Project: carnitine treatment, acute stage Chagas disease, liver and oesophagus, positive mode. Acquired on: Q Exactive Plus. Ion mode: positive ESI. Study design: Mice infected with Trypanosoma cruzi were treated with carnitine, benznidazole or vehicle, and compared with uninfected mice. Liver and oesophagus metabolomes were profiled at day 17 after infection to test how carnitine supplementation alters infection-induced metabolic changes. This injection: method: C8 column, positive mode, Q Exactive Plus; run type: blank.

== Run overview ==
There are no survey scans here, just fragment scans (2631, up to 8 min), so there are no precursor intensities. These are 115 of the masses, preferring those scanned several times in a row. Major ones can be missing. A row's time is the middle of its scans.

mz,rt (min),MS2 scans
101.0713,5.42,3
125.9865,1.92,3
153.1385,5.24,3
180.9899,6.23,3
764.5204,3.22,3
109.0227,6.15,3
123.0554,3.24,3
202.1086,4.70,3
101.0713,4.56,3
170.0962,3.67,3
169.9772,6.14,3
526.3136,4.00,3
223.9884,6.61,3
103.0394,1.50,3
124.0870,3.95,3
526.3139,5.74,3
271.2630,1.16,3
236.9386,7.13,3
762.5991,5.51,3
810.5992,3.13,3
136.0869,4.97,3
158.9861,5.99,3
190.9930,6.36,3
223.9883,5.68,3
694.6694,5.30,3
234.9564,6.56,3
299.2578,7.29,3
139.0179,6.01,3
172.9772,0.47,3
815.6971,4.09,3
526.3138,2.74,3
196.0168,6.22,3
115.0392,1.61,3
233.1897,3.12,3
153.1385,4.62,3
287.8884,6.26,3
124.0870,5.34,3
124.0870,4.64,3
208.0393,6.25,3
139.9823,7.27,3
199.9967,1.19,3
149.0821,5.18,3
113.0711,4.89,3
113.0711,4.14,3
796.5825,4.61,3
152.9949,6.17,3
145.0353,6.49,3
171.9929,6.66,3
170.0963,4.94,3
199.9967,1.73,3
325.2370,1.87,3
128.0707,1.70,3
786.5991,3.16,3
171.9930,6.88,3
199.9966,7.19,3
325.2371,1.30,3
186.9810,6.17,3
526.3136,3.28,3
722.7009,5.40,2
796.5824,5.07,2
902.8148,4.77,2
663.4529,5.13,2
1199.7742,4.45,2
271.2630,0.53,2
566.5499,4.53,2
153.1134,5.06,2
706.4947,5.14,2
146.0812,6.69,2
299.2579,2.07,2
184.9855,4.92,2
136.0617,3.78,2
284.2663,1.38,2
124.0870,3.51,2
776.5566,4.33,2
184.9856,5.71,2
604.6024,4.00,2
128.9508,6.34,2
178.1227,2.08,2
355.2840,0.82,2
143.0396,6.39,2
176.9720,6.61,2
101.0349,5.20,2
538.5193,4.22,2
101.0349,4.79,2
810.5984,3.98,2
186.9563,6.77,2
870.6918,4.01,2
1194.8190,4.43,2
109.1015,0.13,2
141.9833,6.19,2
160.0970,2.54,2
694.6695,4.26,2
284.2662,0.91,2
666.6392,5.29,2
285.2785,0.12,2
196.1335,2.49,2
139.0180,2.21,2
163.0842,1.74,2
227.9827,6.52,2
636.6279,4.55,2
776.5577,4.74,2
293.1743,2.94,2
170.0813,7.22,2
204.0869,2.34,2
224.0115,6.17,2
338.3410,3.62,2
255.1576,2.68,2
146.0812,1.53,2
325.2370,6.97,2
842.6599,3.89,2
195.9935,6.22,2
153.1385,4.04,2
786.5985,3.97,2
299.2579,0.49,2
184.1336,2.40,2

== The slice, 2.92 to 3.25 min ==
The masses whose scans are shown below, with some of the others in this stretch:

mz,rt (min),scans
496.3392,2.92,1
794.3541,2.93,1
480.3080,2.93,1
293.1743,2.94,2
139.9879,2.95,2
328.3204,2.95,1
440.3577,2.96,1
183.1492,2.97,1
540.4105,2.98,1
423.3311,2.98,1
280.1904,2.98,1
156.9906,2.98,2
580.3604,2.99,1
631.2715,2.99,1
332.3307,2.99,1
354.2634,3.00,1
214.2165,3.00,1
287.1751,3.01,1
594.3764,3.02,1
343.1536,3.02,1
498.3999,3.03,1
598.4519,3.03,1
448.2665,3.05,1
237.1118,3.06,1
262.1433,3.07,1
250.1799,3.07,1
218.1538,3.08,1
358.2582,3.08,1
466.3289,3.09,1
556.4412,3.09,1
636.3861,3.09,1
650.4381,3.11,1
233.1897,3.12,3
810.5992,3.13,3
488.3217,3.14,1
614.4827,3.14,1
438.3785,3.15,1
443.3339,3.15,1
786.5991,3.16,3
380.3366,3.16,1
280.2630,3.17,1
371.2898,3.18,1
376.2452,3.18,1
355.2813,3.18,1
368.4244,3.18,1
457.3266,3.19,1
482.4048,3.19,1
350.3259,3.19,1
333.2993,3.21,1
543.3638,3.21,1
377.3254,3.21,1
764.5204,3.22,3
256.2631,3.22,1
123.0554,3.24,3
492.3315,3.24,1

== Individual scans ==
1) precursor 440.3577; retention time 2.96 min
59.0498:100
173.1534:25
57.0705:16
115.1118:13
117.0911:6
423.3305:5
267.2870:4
Likely formula C22H46O7 ([M+NH4]+, ion C22H50NO7+).
Assigned peaks:
- m/z 57.0705 C4H9+
- m/z 59.0498 C3H7O+
- m/z 115.1118 C7H15O+
- m/z 117.0911 C6H13O2+
- m/z 173.1534 C10H21O2+
Possible structures for C22H46O7 [M+NH4]+ (probability):
- CCCCOCC(C)OCC(C)OCC(C)OCC(C)OCC(C)OCC(C)O: 0.29
- CCCCOC(C)COC(C)COC(C)COC(C)COC(C)COC(C)CO: 0.18
- CC(C)COC(C)COC(C)COC(C)COC(C)COC(C)COC(C)CO: 0.04
- something else: 0.49

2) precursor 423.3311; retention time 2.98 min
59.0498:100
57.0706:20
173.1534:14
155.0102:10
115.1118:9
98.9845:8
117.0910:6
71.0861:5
Appears at about the same time as scan 1, and the two masses fit one molecule, C22H46O7, as [M+NH4]+ there and [M+H]+ here. The ion is then C22H47O7+.
Assigned peaks:
- m/z 57.0706 C4H9+
- m/z 59.0498 C3H7O+
- m/z 71.0861 C5H11+
- m/z 115.1118 C7H15O+
- m/z 117.0910 C6H13O2+
- m/z 173.1534 C10H21O2+
Possible structures for C22H46O7 [M+H]+ (probability):
- CCCCOCC(C)OCC(C)OCC(C)OCC(C)OCC(C)OCC(C)O: 0.22
- CCCCOC(C)COC(C)COC(C)COC(C)COC(C)COC(C)CO: 0.06
- CC(C)COC(C)COC(C)COC(C)COC(C)COC(C)COC(C)CO: 0.05
- something else: 0.67

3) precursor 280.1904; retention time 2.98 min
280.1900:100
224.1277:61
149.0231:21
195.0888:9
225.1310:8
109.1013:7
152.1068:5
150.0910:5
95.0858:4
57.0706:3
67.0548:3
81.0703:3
Ion formula C16H26NO3+; adduct and structure open.
Assigned peaks:
- m/z 57.0706 C4H9+
- m/z 67.0548 C5H7+
- m/z 81.0703 C6H9+
- m/z 95.0858 C7H11+
- m/z 109.1013 C8H13+
- m/z 149.0231 C8H5O3+
- m/z 150.0910 C9H12NO+
- m/z 152.1068 C9H14NO+
- m/z 195.0888 C10H13NO3+•
- m/z 224.1277 C12H18NO3+ (loss of C4H8)
- m/z 280.1900 precursor

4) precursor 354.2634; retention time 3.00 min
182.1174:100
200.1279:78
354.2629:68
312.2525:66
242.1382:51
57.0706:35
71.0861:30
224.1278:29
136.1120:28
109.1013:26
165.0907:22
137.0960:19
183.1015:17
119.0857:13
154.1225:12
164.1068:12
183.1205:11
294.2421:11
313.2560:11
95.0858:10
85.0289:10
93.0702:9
Ion formula C20H36NO4+; adduct and structure open.
Assigned peaks:
- m/z 57.0706 C4H9+
- m/z 71.0861 C5H11+
- m/z 85.0289 C4H5O2+
- m/z 93.0702 C7H9+
- m/z 95.0858 C7H11+
- m/z 109.1013 C8H13+
- m/z 119.0857 C9H11+
- m/z 136.1120 C9H14N+
- m/z 137.0960 C9H13O+
- m/z 154.1225 C9H16NO+
- m/z 164.1068 C10H14NO+
- m/z 165.0907 C10H13O2+
- m/z 182.1174 C10H16NO2+
- m/z 183.1015 C10H15O3+
- m/z 200.1279 C10H18NO3+
- m/z 224.1278 C12H18NO3+
- m/z 242.1382 C12H20NO4+
- m/z 354.2629 precursor

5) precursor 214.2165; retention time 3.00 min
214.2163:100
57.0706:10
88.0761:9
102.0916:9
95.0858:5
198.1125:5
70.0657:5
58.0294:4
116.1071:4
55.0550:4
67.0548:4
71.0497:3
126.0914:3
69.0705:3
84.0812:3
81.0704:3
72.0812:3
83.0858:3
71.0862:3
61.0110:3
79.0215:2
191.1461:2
Likely formula C13H27NO ([M+H]+, ion C13H28NO+).
Assigned peaks:
- m/z 55.0550 C4H7+
- m/z 57.0706 C4H9+
- m/z 58.0294 C2H4NO+
- m/z 67.0548 C5H7+
- m/z 69.0705 C5H9+
- m/z 70.0657 C4H8N+
- m/z 71.0497 C4H7O+
- m/z 71.0862 C5H11+
- m/z 72.0812 C4H10N+
- m/z 81.0704 C6H9+
- m/z 83.0858 C6H11+
- m/z 84.0812 C5H10N+
- m/z 88.0761 C4H10NO+
- m/z 95.0858 C7H11+
- m/z 102.0916 C5H12NO+
- m/z 116.1071 C6H14NO+ (loss of C7H14)
- m/z 214.2163 precursor
Possible structures for C13H27NO [M+H]+ (probability):
- N-methyldodecanamide, CCCCCCCCCCCC(=O)NC: 0.26
- Tridecanamide, CCCCCCCCCCCCC(N)=O: 0.12
- something else: 0.62

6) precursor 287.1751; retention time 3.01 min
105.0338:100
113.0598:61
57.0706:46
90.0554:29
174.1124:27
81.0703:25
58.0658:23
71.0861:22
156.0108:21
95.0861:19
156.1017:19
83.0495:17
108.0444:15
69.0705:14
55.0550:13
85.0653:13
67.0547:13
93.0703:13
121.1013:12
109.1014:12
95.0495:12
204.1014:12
Likely formula C17H22N2O2 ([M+H]+, ion C17H23N2O2+). A better scan would help confirm this.
Assigned peaks:
- m/z 55.0550 C4H7+
- m/z 57.0706 C4H9+
- m/z 58.0658 C3H8N+
- m/z 67.0547 C5H7+
- m/z 69.0705 C5H9+
- m/z 71.0861 C5H11+
- m/z 81.0703 C6H9+
- m/z 83.0495 C5H7O+
- m/z 85.0653 C5H9O+
- m/z 90.0554 C3H8NO2+
- m/z 93.0703 C7H9+
- m/z 95.0495 C6H7O+
- m/z 95.0861 C7H11+
- m/z 105.0338 C7H5O+
- m/z 108.0444 C6H6NO+
- m/z 109.1014 C8H13+
- m/z 113.0598 C6H9O2+
- m/z 121.1013 C9H13+
- m/z 156.1017 C8H14NO2+
- m/z 204.1014 C12H14NO2+ (loss of C5H9N)

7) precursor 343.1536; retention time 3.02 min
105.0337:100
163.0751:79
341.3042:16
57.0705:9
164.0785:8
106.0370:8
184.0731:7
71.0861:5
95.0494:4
[M+H]+ of C20H22O5; best candidate, uncertain: Di(propylene glycol) dibenzoate, CC(COCC(C)OC(=O)c1ccccc1)OC(=O)c1ccccc1.
Assigned peaks:
- m/z 57.0705 C4H9+
- m/z 71.0861 C5H11+
- m/z 95.0494 C6H7O+
- m/z 105.0337 C7H5O+
- m/z 163.0751 C10H11O2+
Possible structures for C20H22O5 [M+H]+ (probability):
- Di(propylene glycol) dibenzoate, CC(COCC(C)OC(=O)c1ccccc1)OC(=O)c1ccccc1: 0.58
- 2-(2-benzoyloxypropoxy)propyl benzoate, CC(COC(=O)c1ccccc1)OCC(C)OC(=O)c1ccccc1: 0.11
- 3-(3-benzoyloxypropoxy)propyl benzoate, O=C(OCCCOCCCOC(=O)c1ccccc1)c1ccccc1: 0.10
- 2-(1-benzoyloxypropan-2-yloxy)propyl benzoate, CC(COC(=O)c1ccccc1)OC(C)COC(=O)c1ccccc1: 0.09
- something else: 0.12

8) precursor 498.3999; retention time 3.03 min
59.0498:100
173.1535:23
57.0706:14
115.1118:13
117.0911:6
Likely formula C25H52O8 ([M+NH4]+, ion C25H56NO8+). Likely class: Organooxygen compounds.
Assigned peaks:
- m/z 57.0706 C4H9+
- m/z 59.0498 C3H7O+
- m/z 115.1118 C7H15O+
- m/z 117.0911 C6H13O2+
- m/z 173.1535 C10H21O2+
Possible structures for C25H52O8 [M+NH4]+ (probability):
- CCCCOCC(C)OCC(C)OCC(C)OCC(C)OCC(C)OCC(C)OCC(C)O: 0.38
- CC(C)COC(C)COC(C)COC(C)COC(C)COC(C)COC(C)COC(C)CO: 0.04
- CCCCOC(C)COC(C)COC(C)COC(C)COC(C)COC(C)COC(C)CO: 0.04
- something else: 0.54

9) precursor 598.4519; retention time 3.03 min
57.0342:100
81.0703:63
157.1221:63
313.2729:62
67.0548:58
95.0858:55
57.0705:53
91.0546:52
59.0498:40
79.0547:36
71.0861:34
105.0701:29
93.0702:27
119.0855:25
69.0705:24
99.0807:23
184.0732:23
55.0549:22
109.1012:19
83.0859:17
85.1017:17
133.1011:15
Likely formula C30H60O10 ([M+NH4]+, ion C30H64NO10+). A better scan would help confirm this.
Assigned peaks:
- m/z 55.0549 C4H7+
- m/z 57.0342 C3H5O+
- m/z 57.0705 C4H9+
- m/z 59.0498 C3H7O+
- m/z 67.0548 C5H7+
- m/z 69.0705 C5H9+
- m/z 71.0861 C5H11+
- m/z 79.0547 C6H7+
- m/z 81.0703 C6H9+
- m/z 83.0859 C6H11+
- m/z 85.1017 C6H13+
- m/z 91.0546 C7H7+
- m/z 93.0702 C7H9+
- m/z 95.0858 C7H11+
- m/z 99.0807 C6H11O+
- m/z 105.0701 C8H9+
- m/z 109.1012 C8H13+
- m/z 119.0855 C9H11+
- m/z 133.1011 C10H13+
- m/z 157.1221 C9H17O2+
Possible structures for C30H60O10 [M+NH4]+ (probability):
- C=CCOCC(C)OCC(C)OCC(C)OCC(C)OCC(C)OCC(C)OCC(C)OCC(C)OCC(C)O (in silico): 0.14
- C=CCOC(C)COC(C)COC(C)COC(C)COC(C)COC(C)COC(C)COC(C)COC(C)CO (in silico): 0.04
- something else: 0.82

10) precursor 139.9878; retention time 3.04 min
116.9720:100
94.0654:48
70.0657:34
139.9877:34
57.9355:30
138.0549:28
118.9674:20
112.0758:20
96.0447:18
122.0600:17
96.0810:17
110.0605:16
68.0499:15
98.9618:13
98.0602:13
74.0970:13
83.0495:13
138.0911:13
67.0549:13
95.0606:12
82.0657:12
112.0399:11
Reads as inorganic or metal-containing ion. A better scan would help confirm this.

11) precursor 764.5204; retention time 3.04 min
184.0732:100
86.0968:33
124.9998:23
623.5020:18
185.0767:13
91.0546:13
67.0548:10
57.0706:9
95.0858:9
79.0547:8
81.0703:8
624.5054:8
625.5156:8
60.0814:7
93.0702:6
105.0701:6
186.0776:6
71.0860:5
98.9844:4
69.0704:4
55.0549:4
Best ion formula, uncertain: C43H75NO8P+. Likely class: Glycerophospholipids.
Assigned peaks:
- m/z 55.0549 C4H7+
- m/z 57.0706 C4H9+
- m/z 60.0814 C3H10N+
- m/z 67.0548 C5H7+
- m/z 69.0704 C5H9+
- m/z 71.0860 C5H11+
- m/z 79.0547 C6H7+
- m/z 81.0703 C6H9+
- m/z 86.0968 C5H12N+
- m/z 91.0546 C7H7+
- m/z 93.0702 C7H9+
- m/z 95.0858 C7H11+
- m/z 98.9844 H4O4P+
- m/z 105.0701 C8H9+
- m/z 124.9998 C2H6O4P+
- m/z 184.0732 C5H15NO4P+

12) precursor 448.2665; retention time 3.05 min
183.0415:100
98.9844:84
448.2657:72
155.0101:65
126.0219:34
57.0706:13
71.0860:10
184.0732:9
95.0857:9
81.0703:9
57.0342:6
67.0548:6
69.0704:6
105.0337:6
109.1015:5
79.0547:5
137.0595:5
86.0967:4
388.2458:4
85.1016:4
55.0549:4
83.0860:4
By mass alone: 109.1015 C8H13+, 95.0857 C7H11+, 81.0703 C6H9+, 71.0860 C5H11+, 69.0704 C5H9+, 67.0548 C5H7+, 57.0706 C4H9+, 57.0342 C3H5O+. Formula candidates: C23H39NNaO6+ 0.10. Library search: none.

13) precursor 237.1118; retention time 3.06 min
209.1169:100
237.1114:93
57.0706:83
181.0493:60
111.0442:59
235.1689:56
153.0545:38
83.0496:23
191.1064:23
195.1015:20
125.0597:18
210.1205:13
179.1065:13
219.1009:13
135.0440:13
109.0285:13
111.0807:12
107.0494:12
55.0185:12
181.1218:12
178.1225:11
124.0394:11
Ion formula C13H17O4+; adduct and structure open.
Assigned peaks:
- m/z 55.0185 C3H3O+
- m/z 57.0706 C4H9+
- m/z 83.0496 C5H7O+
- m/z 107.0494 C7H7O+
- m/z 109.0285 C6H5O2+
- m/z 111.0442 C6H7O2+
- m/z 111.0807 C7H11O+
- m/z 125.0597 C7H9O2+
- m/z 135.0440 C8H7O2+
- m/z 153.0545 C8H9O3+ (loss of C5H8O)
- m/z 179.1065 C11H15O2+ (loss of C2H2O2)
- m/z 181.0493 C9H9O4+ (loss of C4H8)
- m/z 181.1218 C11H17O2+ (loss of C2O2)
- m/z 191.1064 C12H15O2+ (loss of CH2O2)
- m/z 195.1015 C11H15O3+ (loss of C2H2O)
- m/z 209.1169 C12H17O3+ (loss of CO)
- m/z 237.1114 precursor

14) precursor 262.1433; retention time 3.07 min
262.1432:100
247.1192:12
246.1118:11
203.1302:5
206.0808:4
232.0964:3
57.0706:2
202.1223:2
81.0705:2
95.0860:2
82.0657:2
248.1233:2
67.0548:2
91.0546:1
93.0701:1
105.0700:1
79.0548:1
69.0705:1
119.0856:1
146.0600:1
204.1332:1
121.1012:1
Likely formula C15H19NO3 ([M+H]+, ion C15H20NO3+).

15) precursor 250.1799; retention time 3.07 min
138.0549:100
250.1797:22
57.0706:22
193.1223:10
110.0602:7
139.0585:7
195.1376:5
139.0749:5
Likely formula C15H23NO2 ([M+H]+, ion C15H24NO2+).
Assigned peaks:
- m/z 57.0706 C4H9+
- m/z 110.0602 C6H8NO+
- m/z 138.0549 C7H8NO2+
- m/z 139.0749 C8H11O2+
- m/z 193.1223 C12H17O2+ (loss of C3H7N)
- m/z 195.1376 C12H19O2+ (loss of C3H5N)
- m/z 250.1797 precursor

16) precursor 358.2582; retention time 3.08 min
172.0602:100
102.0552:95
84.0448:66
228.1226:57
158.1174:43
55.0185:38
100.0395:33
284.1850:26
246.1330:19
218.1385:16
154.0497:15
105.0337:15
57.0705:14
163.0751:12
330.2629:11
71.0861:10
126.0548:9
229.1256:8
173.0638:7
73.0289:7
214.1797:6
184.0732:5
Likely formula C19H35NO5 ([M+H]+, ion C19H36NO5+).
Assigned peaks:
- m/z 55.0185 C3H3O+
- m/z 57.0705 C4H9+
- m/z 71.0861 C5H11+
- m/z 73.0289 C3H5O2+
- m/z 84.0448 C4H6NO+
- m/z 100.0395 C4H6NO2+
- m/z 102.0552 C4H8NO2+
- m/z 105.0337 C7H5O+
- m/z 126.0548 C6H8NO2+
- m/z 154.0497 C7H8NO3+
- m/z 158.1174 C8H16NO2+
- m/z 163.0751 C10H11O2+
- m/z 172.0602 C7H10NO4+
- m/z 214.1797 C12H24NO2+
- m/z 218.1385 C10H20NO4+
- m/z 228.1226 C11H18NO4+

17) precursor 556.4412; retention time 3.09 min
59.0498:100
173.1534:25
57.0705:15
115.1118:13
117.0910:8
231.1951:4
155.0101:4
Likely formula C28H58O9 ([M+NH4]+, ion C28H62NO9+).
Assigned peaks:
- m/z 57.0705 C4H9+
- m/z 59.0498 C3H7O+
- m/z 115.1118 C7H15O+
- m/z 117.0910 C6H13O2+
- m/z 173.1534 C10H21O2+
- m/z 231.1951 C13H27O3+
Possible structures for C28H58O9 [M+NH4]+ (probability):
- CCCCOCC(C)OCC(C)OCC(C)OCC(C)OCC(C)OCC(C)OCC(C)OCC(C)O: 0.49
- CCCCOC(C)COC(C)COC(C)COC(C)COC(C)COC(C)COC(C)COC(C)CO: 0.08
- something else: 0.43

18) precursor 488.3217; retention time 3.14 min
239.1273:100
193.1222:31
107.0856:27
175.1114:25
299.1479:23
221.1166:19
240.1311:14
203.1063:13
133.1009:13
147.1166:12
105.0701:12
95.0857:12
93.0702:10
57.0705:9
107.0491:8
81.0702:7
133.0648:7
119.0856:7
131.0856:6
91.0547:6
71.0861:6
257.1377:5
By mass alone: 147.1166 C11H15+, 133.1009 C10H13+, 131.0856 C10H11+, 119.0856 C9H11+, 107.0856 C8H11+, 107.0491 C7H7O+, 105.0701 C8H9+, 95.0857 C7H11+, 93.0702 C7H9+, 91.0547 C7H7+, 81.0702 C6H9+, 71.0861 C5H11+, 57.0705 C4H9+. No formula scored well. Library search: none.

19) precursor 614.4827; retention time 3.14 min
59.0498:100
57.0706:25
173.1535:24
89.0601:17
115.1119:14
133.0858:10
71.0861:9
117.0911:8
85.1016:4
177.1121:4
Likely formula C31H64O10 ([M+NH4]+, ion C31H68NO10+). Likely class: Organooxygen compounds.
Assigned peaks:
- m/z 57.0706 C4H9+
- m/z 59.0498 C3H7O+
- m/z 71.0861 C5H11+
- m/z 85.1016 C6H13+
- m/z 89.0601 C4H9O2+
- m/z 115.1119 C7H15O+
- m/z 117.0911 C6H13O2+
- m/z 133.0858 C6H13O3+
- m/z 173.1535 C10H21O2+
- m/z 177.1121 C8H17O4+
Possible structures for C31H64O10 [M+NH4]+ (probability):
- CCCCOCC(C)OCC(C)OCC(C)OCC(C)OCC(C)OCC(C)OCC(C)OCC(C)OCC(C)O: 0.46
- CCCCOC(C)COC(C)COC(C)COC(C)COC(C)COC(C)COC(C)COC(C)COC(C)CO: 0.09
- something else: 0.45

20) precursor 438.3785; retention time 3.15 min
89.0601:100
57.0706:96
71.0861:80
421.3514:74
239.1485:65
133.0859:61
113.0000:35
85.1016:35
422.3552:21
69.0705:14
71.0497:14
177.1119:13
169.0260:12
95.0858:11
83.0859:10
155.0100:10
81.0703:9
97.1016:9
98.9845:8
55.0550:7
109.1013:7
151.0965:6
Likely formula C23H48O6 ([M+NH4]+, ion C23H52NO6+).
Assigned peaks:
- m/z 55.0550 C4H7+
- m/z 57.0706 C4H9+
- m/z 69.0705 C5H9+
- m/z 71.0497 C4H7O+
- m/z 71.0861 C5H11+
- m/z 81.0703 C6H9+
- m/z 83.0859 C6H11+
- m/z 85.1016 C6H13+
- m/z 95.0858 C7H11+
- m/z 97.1016 C7H13+
- m/z 109.1013 C8H13+
- m/z 151.0965 C6H15O4+
- m/z 239.1485 C10H23O6+

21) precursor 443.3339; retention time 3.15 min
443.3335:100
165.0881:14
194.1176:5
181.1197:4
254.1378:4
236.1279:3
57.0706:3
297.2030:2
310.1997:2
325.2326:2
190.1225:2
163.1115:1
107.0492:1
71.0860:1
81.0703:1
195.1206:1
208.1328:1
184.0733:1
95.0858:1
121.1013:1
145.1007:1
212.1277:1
Appears at about the same time as scan 20, and the two masses fit one molecule, C23H48O6, as [M+NH4]+ there and [M+Na]+ here. That would make the ion C23H48NaO6+.
Assigned peaks:
- m/z 57.0706 C4H9+
- m/z 71.0860 C5H11+
- m/z 81.0703 C6H9+
- m/z 95.0858 C7H11+
- m/z 107.0492 C7H7O+
- m/z 121.1013 C9H13+
- m/z 145.1007 C11H13+
- m/z 163.1115 C11H15O+
- m/z 181.1197 C9H18NaO2+
- m/z 297.2030 C15H30NaO4+
- m/z 443.3335 precursor

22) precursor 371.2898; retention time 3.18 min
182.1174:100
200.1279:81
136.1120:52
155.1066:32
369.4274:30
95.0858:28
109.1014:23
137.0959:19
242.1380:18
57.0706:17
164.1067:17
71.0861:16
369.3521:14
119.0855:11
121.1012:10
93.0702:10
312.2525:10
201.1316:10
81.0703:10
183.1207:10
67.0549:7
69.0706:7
Ion formula C20H39N2O4+; adduct and structure open.
Assigned peaks:
- m/z 57.0706 C4H9+
- m/z 67.0549 C5H7+
- m/z 69.0706 C5H9+
- m/z 71.0861 C5H11+
- m/z 81.0703 C6H9+
- m/z 93.0702 C7H9+
- m/z 95.0858 C7H11+
- m/z 109.1014 C8H13+
- m/z 119.0855 C9H11+
- m/z 121.1012 C9H13+
- m/z 136.1120 C9H14N+
- m/z 137.0959 C9H13O+
- m/z 155.1066 C9H15O2+
- m/z 164.1067 C10H14NO+
- m/z 182.1174 C10H16NO2+
- m/z 200.1279 C10H18NO3+

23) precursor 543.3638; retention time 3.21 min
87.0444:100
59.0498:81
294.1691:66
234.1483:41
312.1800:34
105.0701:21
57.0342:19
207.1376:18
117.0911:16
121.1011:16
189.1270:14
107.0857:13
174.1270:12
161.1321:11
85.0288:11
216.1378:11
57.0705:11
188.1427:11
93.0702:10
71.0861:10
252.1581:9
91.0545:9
By mass alone: 121.1011 C9H13+, 117.0911 C6H13O2+, 107.0857 C8H11+, 105.0701 C8H9+, 93.0702 C7H9+, 91.0545 C7H7+, 87.0444 C4H7O2+, 85.0288 C4H5O2+, 71.0861 C5H11+, 59.0498 C3H7O+, 57.0705 C4H9+, 57.0342 C3H5O+. Formula candidates: C28H51N2O8+ 0.43. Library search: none.

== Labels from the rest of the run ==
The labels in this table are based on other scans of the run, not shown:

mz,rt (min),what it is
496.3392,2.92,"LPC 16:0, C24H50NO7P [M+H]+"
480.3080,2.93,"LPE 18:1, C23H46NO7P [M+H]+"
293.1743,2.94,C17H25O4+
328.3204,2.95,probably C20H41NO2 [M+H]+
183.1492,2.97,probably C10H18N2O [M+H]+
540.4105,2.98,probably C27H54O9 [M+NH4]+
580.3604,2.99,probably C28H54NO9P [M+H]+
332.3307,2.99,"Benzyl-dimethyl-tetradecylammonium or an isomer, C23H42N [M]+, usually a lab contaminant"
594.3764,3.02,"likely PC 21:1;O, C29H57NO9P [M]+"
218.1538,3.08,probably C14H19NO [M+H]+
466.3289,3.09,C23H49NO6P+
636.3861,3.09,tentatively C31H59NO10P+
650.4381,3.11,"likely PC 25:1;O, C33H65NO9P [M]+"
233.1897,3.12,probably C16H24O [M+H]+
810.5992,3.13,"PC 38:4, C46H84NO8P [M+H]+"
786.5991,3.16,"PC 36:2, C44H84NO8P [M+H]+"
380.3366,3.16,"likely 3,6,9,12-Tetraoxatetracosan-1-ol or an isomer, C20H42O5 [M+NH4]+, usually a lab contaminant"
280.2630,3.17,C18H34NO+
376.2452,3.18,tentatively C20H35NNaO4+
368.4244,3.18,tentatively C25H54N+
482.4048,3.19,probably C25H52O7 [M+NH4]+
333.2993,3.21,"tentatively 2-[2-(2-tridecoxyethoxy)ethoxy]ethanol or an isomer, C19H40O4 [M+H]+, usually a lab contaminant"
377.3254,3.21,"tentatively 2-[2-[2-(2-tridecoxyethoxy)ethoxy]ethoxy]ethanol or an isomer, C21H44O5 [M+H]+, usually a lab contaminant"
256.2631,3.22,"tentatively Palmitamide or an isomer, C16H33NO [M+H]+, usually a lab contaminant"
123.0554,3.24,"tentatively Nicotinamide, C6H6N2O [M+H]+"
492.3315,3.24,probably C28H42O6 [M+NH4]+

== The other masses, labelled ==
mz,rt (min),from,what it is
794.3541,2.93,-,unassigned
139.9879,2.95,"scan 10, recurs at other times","probably an inorganic or metal-containing ion (perhaps background, or a peak's tail)"
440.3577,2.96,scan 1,probably C22H46O7 [M+NH4]+
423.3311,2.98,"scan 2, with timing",probably [M+H]+ of the molecule that gives 440.3577 (C22H46O7)
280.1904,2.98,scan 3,C16H26NO3+
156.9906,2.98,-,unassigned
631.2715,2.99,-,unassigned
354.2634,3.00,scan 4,C20H36NO4+
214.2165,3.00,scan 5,probably C13H27NO [M+H]+
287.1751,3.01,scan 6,probably C17H22N2O2 [M+H]+
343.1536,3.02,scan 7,"tentatively Di(propylene glycol) dibenzoate, C20H22O5 [M+H]+, usually a lab contaminant"
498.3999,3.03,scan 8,probably C25H52O8 [M+NH4]+
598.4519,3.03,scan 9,probably C30H60O10 [M+NH4]+
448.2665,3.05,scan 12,unassigned
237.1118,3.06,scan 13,C13H17O4+
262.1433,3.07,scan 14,probably C15H19NO3 [M+H]+
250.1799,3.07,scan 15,probably C15H23NO2 [M+H]+
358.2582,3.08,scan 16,probably C19H35NO5 [M+H]+
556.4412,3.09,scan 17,probably C28H58O9 [M+NH4]+
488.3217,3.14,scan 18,unassigned
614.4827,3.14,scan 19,probably C31H64O10 [M+NH4]+
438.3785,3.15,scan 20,probably C23H48O6 [M+NH4]+
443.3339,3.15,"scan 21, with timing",probably [M+Na]+ of the molecule that gives 438.3785 (C23H48O6)
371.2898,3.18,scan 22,C20H39N2O4+
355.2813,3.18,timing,"probably [M+Na]+ of the molecule that gives 333.2993 (tentatively 2-[2-(2-tridecoxyethoxy)ethoxy]ethanol or an isomer), usually a lab contaminant"
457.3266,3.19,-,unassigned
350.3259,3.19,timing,"probably [M+NH4]+ of the molecule that gives 333.2993 (tentatively 2-[2-(2-tridecoxyethoxy)ethoxy]ethanol or an isomer), usually a lab contaminant"
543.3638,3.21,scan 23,unassigned
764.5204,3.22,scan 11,tentatively C43H75NO8P+

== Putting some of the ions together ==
- At 2.96 min, 2 masses probably come from one molecule, C22H46O7: 440.3577 [M+NH4]+ and 423.3311 [M+H]+.
- At 3.15 min, 2 masses probably come from one molecule, C23H48O6: 438.3785 [M+NH4]+ and 443.3339 [M+Na]+.
- At 3.21 min, 3 masses probably come from one molecule, tentatively 2-[2-(2-tridecoxyethoxy)ethoxy]ethanol or an isomer (C19H40O4), usually a lab contaminant: 333.2993 [M+H]+, 355.2813 [M+Na]+ and 350.3259 [M+NH4]+.